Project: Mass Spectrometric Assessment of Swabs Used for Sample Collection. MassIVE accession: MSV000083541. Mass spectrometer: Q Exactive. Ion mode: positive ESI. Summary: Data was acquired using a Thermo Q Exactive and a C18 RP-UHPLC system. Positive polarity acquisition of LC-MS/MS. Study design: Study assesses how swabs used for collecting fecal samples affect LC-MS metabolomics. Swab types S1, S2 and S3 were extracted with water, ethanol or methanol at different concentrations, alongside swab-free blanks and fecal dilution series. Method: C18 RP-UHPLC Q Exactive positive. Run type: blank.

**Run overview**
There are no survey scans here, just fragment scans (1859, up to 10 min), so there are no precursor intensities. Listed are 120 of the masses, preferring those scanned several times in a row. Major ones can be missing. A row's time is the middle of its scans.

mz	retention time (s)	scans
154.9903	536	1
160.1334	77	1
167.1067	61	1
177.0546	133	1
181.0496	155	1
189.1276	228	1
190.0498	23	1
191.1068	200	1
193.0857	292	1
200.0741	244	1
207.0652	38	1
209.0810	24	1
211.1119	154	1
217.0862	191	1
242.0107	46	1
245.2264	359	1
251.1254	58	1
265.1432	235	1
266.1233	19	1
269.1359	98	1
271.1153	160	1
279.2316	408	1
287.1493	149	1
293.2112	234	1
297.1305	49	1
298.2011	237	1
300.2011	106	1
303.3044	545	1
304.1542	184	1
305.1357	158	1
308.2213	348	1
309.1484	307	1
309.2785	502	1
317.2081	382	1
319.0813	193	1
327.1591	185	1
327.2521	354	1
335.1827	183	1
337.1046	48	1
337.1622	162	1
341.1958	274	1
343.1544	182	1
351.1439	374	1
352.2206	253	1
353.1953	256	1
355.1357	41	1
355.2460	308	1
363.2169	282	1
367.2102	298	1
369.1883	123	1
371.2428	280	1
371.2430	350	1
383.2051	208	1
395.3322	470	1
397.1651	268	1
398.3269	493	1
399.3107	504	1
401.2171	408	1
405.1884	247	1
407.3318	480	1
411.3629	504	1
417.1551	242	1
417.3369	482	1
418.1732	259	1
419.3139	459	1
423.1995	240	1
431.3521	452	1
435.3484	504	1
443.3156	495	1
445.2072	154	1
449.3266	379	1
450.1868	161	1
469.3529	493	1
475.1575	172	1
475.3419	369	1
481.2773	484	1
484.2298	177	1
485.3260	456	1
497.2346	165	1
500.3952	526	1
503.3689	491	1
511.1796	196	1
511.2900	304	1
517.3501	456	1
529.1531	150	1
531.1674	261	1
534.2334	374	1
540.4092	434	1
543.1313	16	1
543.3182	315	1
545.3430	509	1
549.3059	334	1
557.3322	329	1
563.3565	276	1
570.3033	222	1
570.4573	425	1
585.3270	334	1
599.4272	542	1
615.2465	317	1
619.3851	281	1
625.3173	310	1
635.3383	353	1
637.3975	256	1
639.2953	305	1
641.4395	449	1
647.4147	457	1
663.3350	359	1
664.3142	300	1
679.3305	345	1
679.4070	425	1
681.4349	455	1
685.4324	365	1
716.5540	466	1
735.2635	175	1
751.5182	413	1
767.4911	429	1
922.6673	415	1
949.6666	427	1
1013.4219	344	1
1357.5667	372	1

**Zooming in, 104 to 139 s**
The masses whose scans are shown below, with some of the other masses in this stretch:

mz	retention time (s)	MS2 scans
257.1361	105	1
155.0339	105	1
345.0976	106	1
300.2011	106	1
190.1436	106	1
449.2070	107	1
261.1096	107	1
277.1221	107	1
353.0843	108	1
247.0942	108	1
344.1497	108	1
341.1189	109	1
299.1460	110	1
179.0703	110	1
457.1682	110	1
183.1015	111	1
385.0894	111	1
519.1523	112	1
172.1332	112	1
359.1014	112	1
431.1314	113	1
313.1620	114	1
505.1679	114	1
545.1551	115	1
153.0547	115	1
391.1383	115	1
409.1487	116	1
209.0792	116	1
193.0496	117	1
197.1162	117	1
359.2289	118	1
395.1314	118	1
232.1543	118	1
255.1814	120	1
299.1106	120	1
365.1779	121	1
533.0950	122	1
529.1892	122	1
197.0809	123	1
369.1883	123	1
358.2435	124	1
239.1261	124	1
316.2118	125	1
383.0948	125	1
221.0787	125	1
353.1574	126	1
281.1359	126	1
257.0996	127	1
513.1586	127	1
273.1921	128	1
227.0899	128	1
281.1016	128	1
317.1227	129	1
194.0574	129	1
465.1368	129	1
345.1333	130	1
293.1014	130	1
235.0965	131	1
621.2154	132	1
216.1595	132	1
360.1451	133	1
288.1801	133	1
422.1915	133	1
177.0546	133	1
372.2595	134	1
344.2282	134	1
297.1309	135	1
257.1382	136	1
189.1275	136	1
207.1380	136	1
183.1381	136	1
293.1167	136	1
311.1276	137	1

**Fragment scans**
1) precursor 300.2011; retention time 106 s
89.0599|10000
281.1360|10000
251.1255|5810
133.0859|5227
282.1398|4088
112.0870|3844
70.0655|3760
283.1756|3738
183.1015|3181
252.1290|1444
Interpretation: The ion is C12H30NO7+. Class: Organooxygen compounds.
Peak formulas, by exact mass: 89.0599 C4H9O2+; 183.1015 C10H15O3+; 283.1756 C12H27O7+ (loss of NH3)

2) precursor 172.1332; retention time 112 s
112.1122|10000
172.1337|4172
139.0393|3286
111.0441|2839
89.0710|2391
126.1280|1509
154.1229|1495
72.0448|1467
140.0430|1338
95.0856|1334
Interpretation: The ion is C9H18NO2+.
Peak formulas, by exact mass: 72.0448 C3H6NO+; 95.0856 C7H11+ (loss of C2H7NO2); 112.1122 C7H14N+ (loss of C2H4O2); 126.1280 C8H16N+ (loss of CH2O2); 154.1229 C9H16NO+ (loss of H2O); 172.1337 C9H18NO2+ (precursor)

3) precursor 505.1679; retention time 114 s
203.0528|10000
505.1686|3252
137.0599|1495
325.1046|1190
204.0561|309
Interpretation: Hovetrichoside A, C23H30O11, [M+Na]+, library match (level 2). SMILES COc1cc(C(CO)C(OC2OC(CO)C(O)C(O)C2O)c2ccc(O)c(OC)c2)ccc1O A positional isomer or stereoisomer could give the same spectrum. (Stilbenes).
Peak formulas, by exact mass: 137.0599 C8H9O2+; 203.0528 C6H12NaO6+; 325.1046 C17H18NaO5+; 505.1686 C23H30NaO11+ (precursor)

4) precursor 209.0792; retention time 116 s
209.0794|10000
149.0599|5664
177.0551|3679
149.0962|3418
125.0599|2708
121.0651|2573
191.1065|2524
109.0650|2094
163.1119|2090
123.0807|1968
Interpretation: Likely formula C9H14O4 ([M+Na]+, ion C9H14NaO4+). Another ion of the same compound would help confirm this.
Peak formulas, by exact mass: 109.0650 C7H9O+; 121.0651 C8H9O+; 123.0807 C8H11O+ (loss of CH3NaO3); 125.0599 C7H9O2+ (loss of C2H5NaO2); 149.0599 C9H9O2+; 209.0794 C9H14NaO4+ (precursor)

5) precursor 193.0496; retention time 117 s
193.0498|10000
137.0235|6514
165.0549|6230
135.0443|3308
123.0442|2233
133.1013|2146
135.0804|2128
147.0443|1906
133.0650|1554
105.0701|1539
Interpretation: The ion is C10H9O4+. May be an in-source fragment.
Peak formulas, by exact mass: 105.0701 C8H9+ (loss of C2O4); 123.0442 C7H7O2+ (loss of C3H2O2); 135.0443 C8H7O2+ (loss of C2H2O2); 137.0235 C7H5O3+ (loss of C3H4O); 147.0443 C9H7O2+ (loss of CH2O2); 165.0549 C9H9O3+ (loss of CO); 193.0498 C10H9O4+ (precursor)

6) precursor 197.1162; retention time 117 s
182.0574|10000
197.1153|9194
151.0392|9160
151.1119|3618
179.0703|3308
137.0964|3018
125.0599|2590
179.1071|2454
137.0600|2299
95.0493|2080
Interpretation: Neutral losses: H2O to 179.1071, CH2O2 to 151.1119, C2H4O2 to 137.0964. Small ions: 151.1119 C10H15O+, 137.0964 C9H13O+, 125.0599 C7H9O2+, 95.0493 C6H7O+.

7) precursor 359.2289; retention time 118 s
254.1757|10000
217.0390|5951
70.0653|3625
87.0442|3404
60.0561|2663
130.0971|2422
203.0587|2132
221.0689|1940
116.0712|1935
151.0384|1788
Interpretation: Tentatively Gln-Val-Leu, CC(C)CC(NC(=O)C(NC(=O)C(N)CCC(N)=O)C(C)C)C(=O)O or a related isomer (C16H30N4O5, [M+H]+). This scan alone may not settle the call.
Peak formulas, by exact mass: 70.0653 C4H8N+; 87.0442 C4H7O2+; 116.0712 C5H10NO2+; 130.0971 C5H12N3O+; 151.0384 C8H7O3+; 254.1757 C14H24NO3+
Possible structures for C16H30N4O5 [M+H]+ (probability): Gln-Val-Leu, CC(C)CC(NC(=O)C(NC(=O)C(N)CCC(N)=O)C(C)C)C(=O)O (0.30); Gln-Val-Ile, CCC(C)C(NC(=O)C(NC(=O)C(N)CCC(N)=O)C(C)C)C(=O)O (0.11); something else (0.59)

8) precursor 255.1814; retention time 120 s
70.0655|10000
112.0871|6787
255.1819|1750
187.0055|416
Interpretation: Ion formula probably C12H23N4O2+.
Peak formulas, by exact mass: 70.0655 C4H8N+; 112.0871 C5H10N3+; 255.1819 C12H23N4O2+ (precursor)

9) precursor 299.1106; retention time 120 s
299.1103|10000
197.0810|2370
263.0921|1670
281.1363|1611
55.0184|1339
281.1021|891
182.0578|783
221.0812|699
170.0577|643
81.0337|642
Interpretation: Small ions: 81.0337 C5H5O+, 55.0184 C3H3O+.

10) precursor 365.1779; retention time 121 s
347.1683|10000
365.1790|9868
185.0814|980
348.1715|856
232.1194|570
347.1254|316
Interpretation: Ranked ion formulas (unconfirmed): C20H29O4S+, score 0.40. Neutral losses: H2O to 347.1683.

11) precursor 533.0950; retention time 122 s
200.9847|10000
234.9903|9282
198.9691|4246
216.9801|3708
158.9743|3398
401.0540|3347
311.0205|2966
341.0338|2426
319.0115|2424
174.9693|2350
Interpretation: Neutral losses: C5H8O4 to 401.0540.

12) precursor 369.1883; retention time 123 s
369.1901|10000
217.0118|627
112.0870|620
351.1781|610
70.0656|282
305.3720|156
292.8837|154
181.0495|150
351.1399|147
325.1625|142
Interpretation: Ranked ion formulas (unconfirmed): C15H25N6O5+, score 0.44. Neutral losses: H2O to 351.1781. Small ions: 112.0870 C5H10N3+, 70.0656 C4H8N+. Possible markers: 70.0656 (proline immonium).

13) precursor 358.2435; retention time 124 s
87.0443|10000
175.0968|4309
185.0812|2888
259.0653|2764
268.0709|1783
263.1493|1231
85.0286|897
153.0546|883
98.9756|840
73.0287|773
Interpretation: Small ions: 87.0443 C4H7O2+, 85.0286 C4H5O2+, 73.0287 C3H5O2+.

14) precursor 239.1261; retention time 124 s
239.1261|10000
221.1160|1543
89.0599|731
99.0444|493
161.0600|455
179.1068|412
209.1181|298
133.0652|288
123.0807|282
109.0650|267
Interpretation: Likely formula C11H20O4 ([M+Na]+, ion C11H20NaO4+). This scan alone may not settle the call.
Peak formulas, by exact mass: 89.0599 C4H9O2+; 99.0444 C5H7O2+; 109.0650 C7H9O+; 123.0807 C8H11O+; 133.0652 C9H9O+; 179.1068 C11H15O2+; 221.1160 C11H18NaO3+ (loss of H2O); 239.1261 C11H20NaO4+ (precursor)

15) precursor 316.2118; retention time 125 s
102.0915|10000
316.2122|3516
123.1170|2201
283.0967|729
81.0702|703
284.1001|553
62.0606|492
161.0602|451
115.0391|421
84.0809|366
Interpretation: Likely formula C16H29NO5 ([M+H]+, ion C16H30NO5+). Class: Fatty Acyls.
Peak formulas, by exact mass: 62.0606 C2H8NO+; 81.0702 C6H9+; 102.0915 C5H12NO+; 115.0391 C5H7O3+; 123.1170 C9H15+; 161.0602 C10H9O2+; 316.2122 C16H30NO5+ (precursor)
Possible structures for C16H29NO5 [M+H]+ (probability): COC(=O)CCC(=O)OCCN1C(C)(C)CC(O)CC1(C)C (0.11); CC1(C)CC(OC(=O)CCCC(=O)O)CC(C)(C)N1CCO (in silico) (0.03); COC(=O)CCC(=O)OC1CC(C)(C)N(CCO)C(C)(C)C1 (in silico) (0.03); something else (0.83)

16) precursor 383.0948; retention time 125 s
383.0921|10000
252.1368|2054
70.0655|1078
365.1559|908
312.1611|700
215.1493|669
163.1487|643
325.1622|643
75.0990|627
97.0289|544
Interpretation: Small ions: 163.1487 C12H19+, 97.0289 C5H5O2+, 70.0655 C4H8N+. Possible markers: 70.0655 (proline immonium).

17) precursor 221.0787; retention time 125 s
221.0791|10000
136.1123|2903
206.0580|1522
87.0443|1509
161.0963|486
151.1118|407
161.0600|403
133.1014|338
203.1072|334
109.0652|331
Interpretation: Ion formula probably C10H14NaO4+. This scan alone may not settle the call.

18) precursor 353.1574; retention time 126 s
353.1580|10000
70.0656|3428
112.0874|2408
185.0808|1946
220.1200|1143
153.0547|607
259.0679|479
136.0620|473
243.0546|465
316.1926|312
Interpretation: Ranked ion formulas (unconfirmed): C14H21N6O5+, score 0.20. Small ions: 153.0547 C8H9O3+, 136.0620 C5H6N5+, 70.0656 C4H8N+. Possible markers: 70.0656 (proline immonium).

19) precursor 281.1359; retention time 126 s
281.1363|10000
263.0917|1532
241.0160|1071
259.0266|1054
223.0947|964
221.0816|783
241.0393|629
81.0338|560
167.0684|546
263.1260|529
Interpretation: Neutral losses: H2O to 263.1260. Small ions: 81.0338 C5H5O+.

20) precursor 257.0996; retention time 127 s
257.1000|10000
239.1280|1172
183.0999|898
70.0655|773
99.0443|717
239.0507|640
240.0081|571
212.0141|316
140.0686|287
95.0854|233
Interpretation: Neutral losses: C2H2O3 to 183.0999. Small ions: 99.0443 C5H7O2+, 95.0854 C7H11+, 70.0655 C4H8N+. Possible markers: 70.0655 (proline immonium).

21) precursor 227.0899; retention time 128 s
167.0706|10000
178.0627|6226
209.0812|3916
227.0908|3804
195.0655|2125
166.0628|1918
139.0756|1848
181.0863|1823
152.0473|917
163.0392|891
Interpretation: Likely formula C11H14O5 ([M+H]+, ion C11H15O5+).
Peak formulas, by exact mass: 139.0756 C8H11O2+ (loss of C3H4O3); 163.0392 C9H7O3+; 166.0628 C9H10O3+•; 167.0706 C9H11O3+ (loss of C2H4O2); 178.0627 C10H10O3+•; 181.0863 C10H13O3+ (loss of CH2O2); 195.0655 C10H11O4+ (loss of CH4O); 209.0812 C11H13O4+ (loss of H2O); 227.0908 C11H15O5+ (precursor)

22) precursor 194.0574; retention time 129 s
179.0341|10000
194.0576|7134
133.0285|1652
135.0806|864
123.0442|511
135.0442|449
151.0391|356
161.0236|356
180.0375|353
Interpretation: Probably not a sample metabolite as such: calcium adduct ion, CaC4H14N2O4+.

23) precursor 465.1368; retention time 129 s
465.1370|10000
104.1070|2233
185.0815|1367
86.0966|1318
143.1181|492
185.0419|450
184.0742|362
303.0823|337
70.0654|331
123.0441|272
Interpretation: Small ions: 143.1181 C7H15N2O+, 123.0441 C7H7O2+, 104.1070 C5H14NO+, 86.0966 C5H12N+, 70.0654 C4H8N+. Possible markers: 104.1070 (choline).

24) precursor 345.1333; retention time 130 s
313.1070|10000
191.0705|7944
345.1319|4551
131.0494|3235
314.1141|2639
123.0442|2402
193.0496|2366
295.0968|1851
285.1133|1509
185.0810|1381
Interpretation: The ion is C19H21O6+. This scan alone may not settle the call.
Peak formulas, by exact mass: 123.0442 C7H7O2+; 131.0494 C9H7O+; 185.0810 C9H13O4+; 191.0705 C11H11O3+; 193.0496 C10H9O4+; 285.1133 C17H17O4+ (loss of C2H4O2); 295.0968 C18H15O4+; 313.1070 C18H17O5+ (loss of CH4O); 314.1141 C18H18O5+•; 345.1319 C19H21O6+ (precursor)

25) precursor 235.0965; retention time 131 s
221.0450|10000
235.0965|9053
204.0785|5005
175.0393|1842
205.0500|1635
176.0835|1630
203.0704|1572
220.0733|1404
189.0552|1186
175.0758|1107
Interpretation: The ion is C13H15O4+.
Peak formulas, by exact mass: 175.0393 C10H7O3+ (loss of C3H8O); 175.0758 C11H11O2+ (loss of C2H4O2); 176.0835 C11H12O2+•; 189.0552 C11H9O3+ (loss of C2H6O); 203.0704 C12H11O3+ (loss of CH4O); 204.0785 C12H12O3+•; 205.0500 C11H9O4+ (loss of C2H6); 220.0733 C12H12O4+•; 235.0965 C13H15O4+ (precursor)
Possible structures for C13H16O5 [M+H-H2O]+ (probability): Methyl 3,4,5-trimethoxycinnamate, COC(=O)C=Cc1cc(OC)c(OC)c(OC)c1 (0.15); something else (0.85)

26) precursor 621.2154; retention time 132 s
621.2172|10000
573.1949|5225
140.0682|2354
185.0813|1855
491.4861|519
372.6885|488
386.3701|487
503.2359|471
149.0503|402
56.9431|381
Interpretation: The ion is C28H38NaO14+. This scan alone may not settle the call.
Peak formulas, by exact mass: 185.0813 C9H13O4+; 573.1949 C27H34NaO12+ (loss of CH4O2); 621.2172 C28H38NaO14+ (precursor)

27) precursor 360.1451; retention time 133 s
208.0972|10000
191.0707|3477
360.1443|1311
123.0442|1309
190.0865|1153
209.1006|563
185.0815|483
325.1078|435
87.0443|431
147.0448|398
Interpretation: Likely formula C19H21NO6 ([M+H]+, ion C19H22NO6+). Class: Flavonoids.
Peak formulas, by exact mass: 87.0443 C4H7O2+; 123.0442 C7H7O2+; 185.0815 C9H13O4+; 190.0865 C11H12NO2+; 191.0707 C11H11O3+; 208.0972 C11H14NO3+; 325.1078 C19H17O5+ (loss of H2O + NH3); 360.1443 C19H22NO6+ (precursor)
Possible structures for C19H21NO6 [M+H]+ (probability): Oc1ccc(C2Oc3cc(O)c(C4CCCN4)c(O)c3CC2O)cc1O (in silico) (0.12); Oc1ccc(C2Oc3c(c(O)cc(O)c3C3CCCN3)CC2O)cc1O (in silico) (0.03); something else (0.85)

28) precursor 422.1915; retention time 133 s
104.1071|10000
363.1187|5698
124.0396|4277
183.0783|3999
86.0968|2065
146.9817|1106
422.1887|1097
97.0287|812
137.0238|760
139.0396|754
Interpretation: Tentatively the lipid LPC 8:0;O (C16H34NO8P, [M+Na]+).
Peak formulas, by exact mass: 86.0968 C5H12N+; 97.0287 C5H5O2+; 104.1071 C5H14NO+; 124.0396 C6H6NO2+; 137.0238 C7H5O3+; 139.0396 C7H7O3+; 146.9817 C2H5NaO4P+; 363.1187 C13H25NaO8P+ (loss of C3H9N); 422.1887 C16H34NNaO8P+ (precursor)

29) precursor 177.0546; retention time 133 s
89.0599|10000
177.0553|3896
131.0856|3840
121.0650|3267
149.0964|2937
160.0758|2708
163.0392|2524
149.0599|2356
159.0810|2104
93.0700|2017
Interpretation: The ion is C10H9O3+.

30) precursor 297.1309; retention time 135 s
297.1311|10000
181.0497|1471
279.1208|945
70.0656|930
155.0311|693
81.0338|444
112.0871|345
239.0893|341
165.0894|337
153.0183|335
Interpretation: Ranked ion formulas (unconfirmed): C11H17N6O4+, score 0.86. The first would be C11H16N6O4 as [M+H]+. If C11H17N6O4+: peaks explained: 279.1208 C11H15N6O3+, 239.0893 C8H11N6O3+, 165.0894 C6H9N6+, 153.0183 C7H5O4+, 112.0871 C5H10N3+, 81.0338 C5H5O+, 70.0656 C4H8N+. Neutral losses: H2O to 279.1208, C5H8O4 to 165.0894.

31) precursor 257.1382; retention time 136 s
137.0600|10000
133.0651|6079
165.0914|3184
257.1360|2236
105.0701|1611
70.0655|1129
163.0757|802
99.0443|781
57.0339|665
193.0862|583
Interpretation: Level 4: C13H20O5 | [M+H]+.
Peak formulas, by exact mass: 57.0339 C3H5O+; 99.0443 C5H7O2+; 105.0701 C8H9+; 133.0651 C9H9O+; 137.0600 C8H9O2+; 163.0757 C10H11O2+; 165.0914 C10H13O2+ (loss of C3H8O3); 193.0862 C11H13O3+; 257.1360 C13H21O5+ (precursor)

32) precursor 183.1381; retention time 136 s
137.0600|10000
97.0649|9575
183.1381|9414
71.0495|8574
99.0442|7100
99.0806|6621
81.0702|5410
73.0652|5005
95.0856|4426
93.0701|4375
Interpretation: The ion is C11H19O2+.
Peak formulas, by exact mass: 71.0495 C4H7O+; 73.0652 C4H9O+; 81.0702 C6H9+; 93.0701 C7H9+ (loss of C4H10O2); 95.0856 C7H11+ (loss of C4H8O2); 97.0649 C6H9O+ (loss of C5H10O); 99.0442 C5H7O2+ (loss of C6H12); 99.0806 C6H11O+ (loss of C5H8O); 183.1381 C11H19O2+ (precursor)

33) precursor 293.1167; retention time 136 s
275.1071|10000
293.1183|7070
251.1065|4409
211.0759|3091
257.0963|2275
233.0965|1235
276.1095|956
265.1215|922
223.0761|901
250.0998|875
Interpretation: The ion is C19H17O3+.
Peak formulas, by exact mass: 211.0759 C14H11O2+ (loss of C5H6O); 223.0761 C15H11O2+ (loss of C4H6O); 233.0965 C17H13O+ (loss of C2H4O2); 251.1065 C17H15O2+ (loss of C2H2O); 257.0963 C19H13O+ (loss of 2 H2O); 265.1215 C18H17O2+ (loss of CO); 275.1071 C19H15O2+ (loss of H2O); 293.1183 C19H17O3+ (precursor)
Possible structures for C19H16O3 [M+H]+ (probability): O=C1C=CC=Cc2ccc(O)c(c2)-c2cc(ccc2O)CC1 (in silico) (0.13); O=C1C=CC=CCc2ccc(O)c(c2)-c2cc(ccc2O)C1 (in silico) (0.04); something else (0.83)

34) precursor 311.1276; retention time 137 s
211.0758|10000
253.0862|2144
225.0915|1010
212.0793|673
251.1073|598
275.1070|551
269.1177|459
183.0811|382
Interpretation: The ion is C19H19O4+.
Peak formulas, by exact mass: 211.0758 C14H11O2+; 225.0915 C15H13O2+ (loss of C4H6O2); 251.1073 C17H15O2+ (loss of C2H4O2); 253.0862 C16H13O3+ (loss of C3H6O); 269.1177 C17H17O3+ (loss of C2H2O); 275.1070 C19H15O2+ (loss of 2 H2O)

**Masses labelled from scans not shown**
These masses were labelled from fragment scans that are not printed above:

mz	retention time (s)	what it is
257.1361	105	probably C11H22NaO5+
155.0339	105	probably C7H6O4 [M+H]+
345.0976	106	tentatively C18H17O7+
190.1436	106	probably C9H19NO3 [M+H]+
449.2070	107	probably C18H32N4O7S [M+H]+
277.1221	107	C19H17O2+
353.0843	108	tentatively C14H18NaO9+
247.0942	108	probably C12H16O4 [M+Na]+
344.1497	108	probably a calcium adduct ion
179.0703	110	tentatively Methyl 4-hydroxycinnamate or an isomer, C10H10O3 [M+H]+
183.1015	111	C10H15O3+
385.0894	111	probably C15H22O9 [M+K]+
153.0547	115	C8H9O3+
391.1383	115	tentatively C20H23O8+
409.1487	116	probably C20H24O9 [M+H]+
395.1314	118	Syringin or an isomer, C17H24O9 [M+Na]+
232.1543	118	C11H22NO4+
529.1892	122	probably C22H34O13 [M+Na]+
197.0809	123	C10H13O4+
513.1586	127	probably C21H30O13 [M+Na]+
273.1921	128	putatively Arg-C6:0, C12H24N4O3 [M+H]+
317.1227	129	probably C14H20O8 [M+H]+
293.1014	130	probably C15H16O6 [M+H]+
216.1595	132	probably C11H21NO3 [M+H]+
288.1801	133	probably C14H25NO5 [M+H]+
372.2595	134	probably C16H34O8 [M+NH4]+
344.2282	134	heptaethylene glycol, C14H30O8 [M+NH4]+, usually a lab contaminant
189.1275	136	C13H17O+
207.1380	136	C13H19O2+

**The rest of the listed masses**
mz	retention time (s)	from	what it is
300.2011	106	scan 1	C12H30NO7+
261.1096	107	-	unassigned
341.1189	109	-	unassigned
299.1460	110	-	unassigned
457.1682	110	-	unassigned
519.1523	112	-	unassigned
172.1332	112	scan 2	C9H18NO2+
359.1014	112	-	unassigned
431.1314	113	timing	probably [M+Na]+ of the molecule that gives 409.1487 (C20H24O9)
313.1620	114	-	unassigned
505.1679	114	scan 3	putatively Hovetrichoside A or an isomer, C23H30O11 [M+Na]+
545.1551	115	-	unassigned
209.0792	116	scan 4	probably C9H14O4 [M+Na]+
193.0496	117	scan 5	C10H9O4+
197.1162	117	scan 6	unassigned
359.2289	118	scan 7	tentatively Gln-Val-Leu or an isomer, C16H30N4O5 [M+H]+
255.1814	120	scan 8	tentatively C12H23N4O2+
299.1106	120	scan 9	unassigned
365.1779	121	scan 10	unassigned
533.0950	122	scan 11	unassigned
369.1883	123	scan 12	unassigned
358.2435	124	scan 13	unassigned
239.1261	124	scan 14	probably C11H20O4 [M+Na]+
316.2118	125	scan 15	probably C16H29NO5 [M+H]+
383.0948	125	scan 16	unassigned
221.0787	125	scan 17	tentatively C10H14NaO4+
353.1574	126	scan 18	unassigned
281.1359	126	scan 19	unassigned
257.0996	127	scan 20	unassigned
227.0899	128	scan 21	probably C11H14O5 [M+H]+
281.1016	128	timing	probably [M+H-2H2O]+ of the molecule that gives 317.1227 (C14H20O8)
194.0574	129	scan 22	probably a calcium adduct ion
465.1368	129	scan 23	unassigned
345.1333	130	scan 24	probably C19H21O6+
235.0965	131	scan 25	C13H15O4+
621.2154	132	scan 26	probably C28H38NaO14+
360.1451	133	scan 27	probably C19H21NO6 [M+H]+
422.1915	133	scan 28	tentatively LPC 8:0;O, C16H34NO8P [M+Na]+
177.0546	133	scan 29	probably C10H9O3+
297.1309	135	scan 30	unassigned
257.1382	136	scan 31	probably C13H20O5 [M+H]+
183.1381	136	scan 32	C11H19O2+
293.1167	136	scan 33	C19H17O3+
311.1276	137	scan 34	C19H19O4+

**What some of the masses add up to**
- At 116 s, 2 masses probably come from one molecule, C20H24O9: 409.1487 [M+H]+ and 431.1314 [M+Na]+.
- At 129 s, 2 masses probably come from one molecule, C14H20O8: 317.1227 [M+H]+ and 281.1016 [M+H-2H2O]+.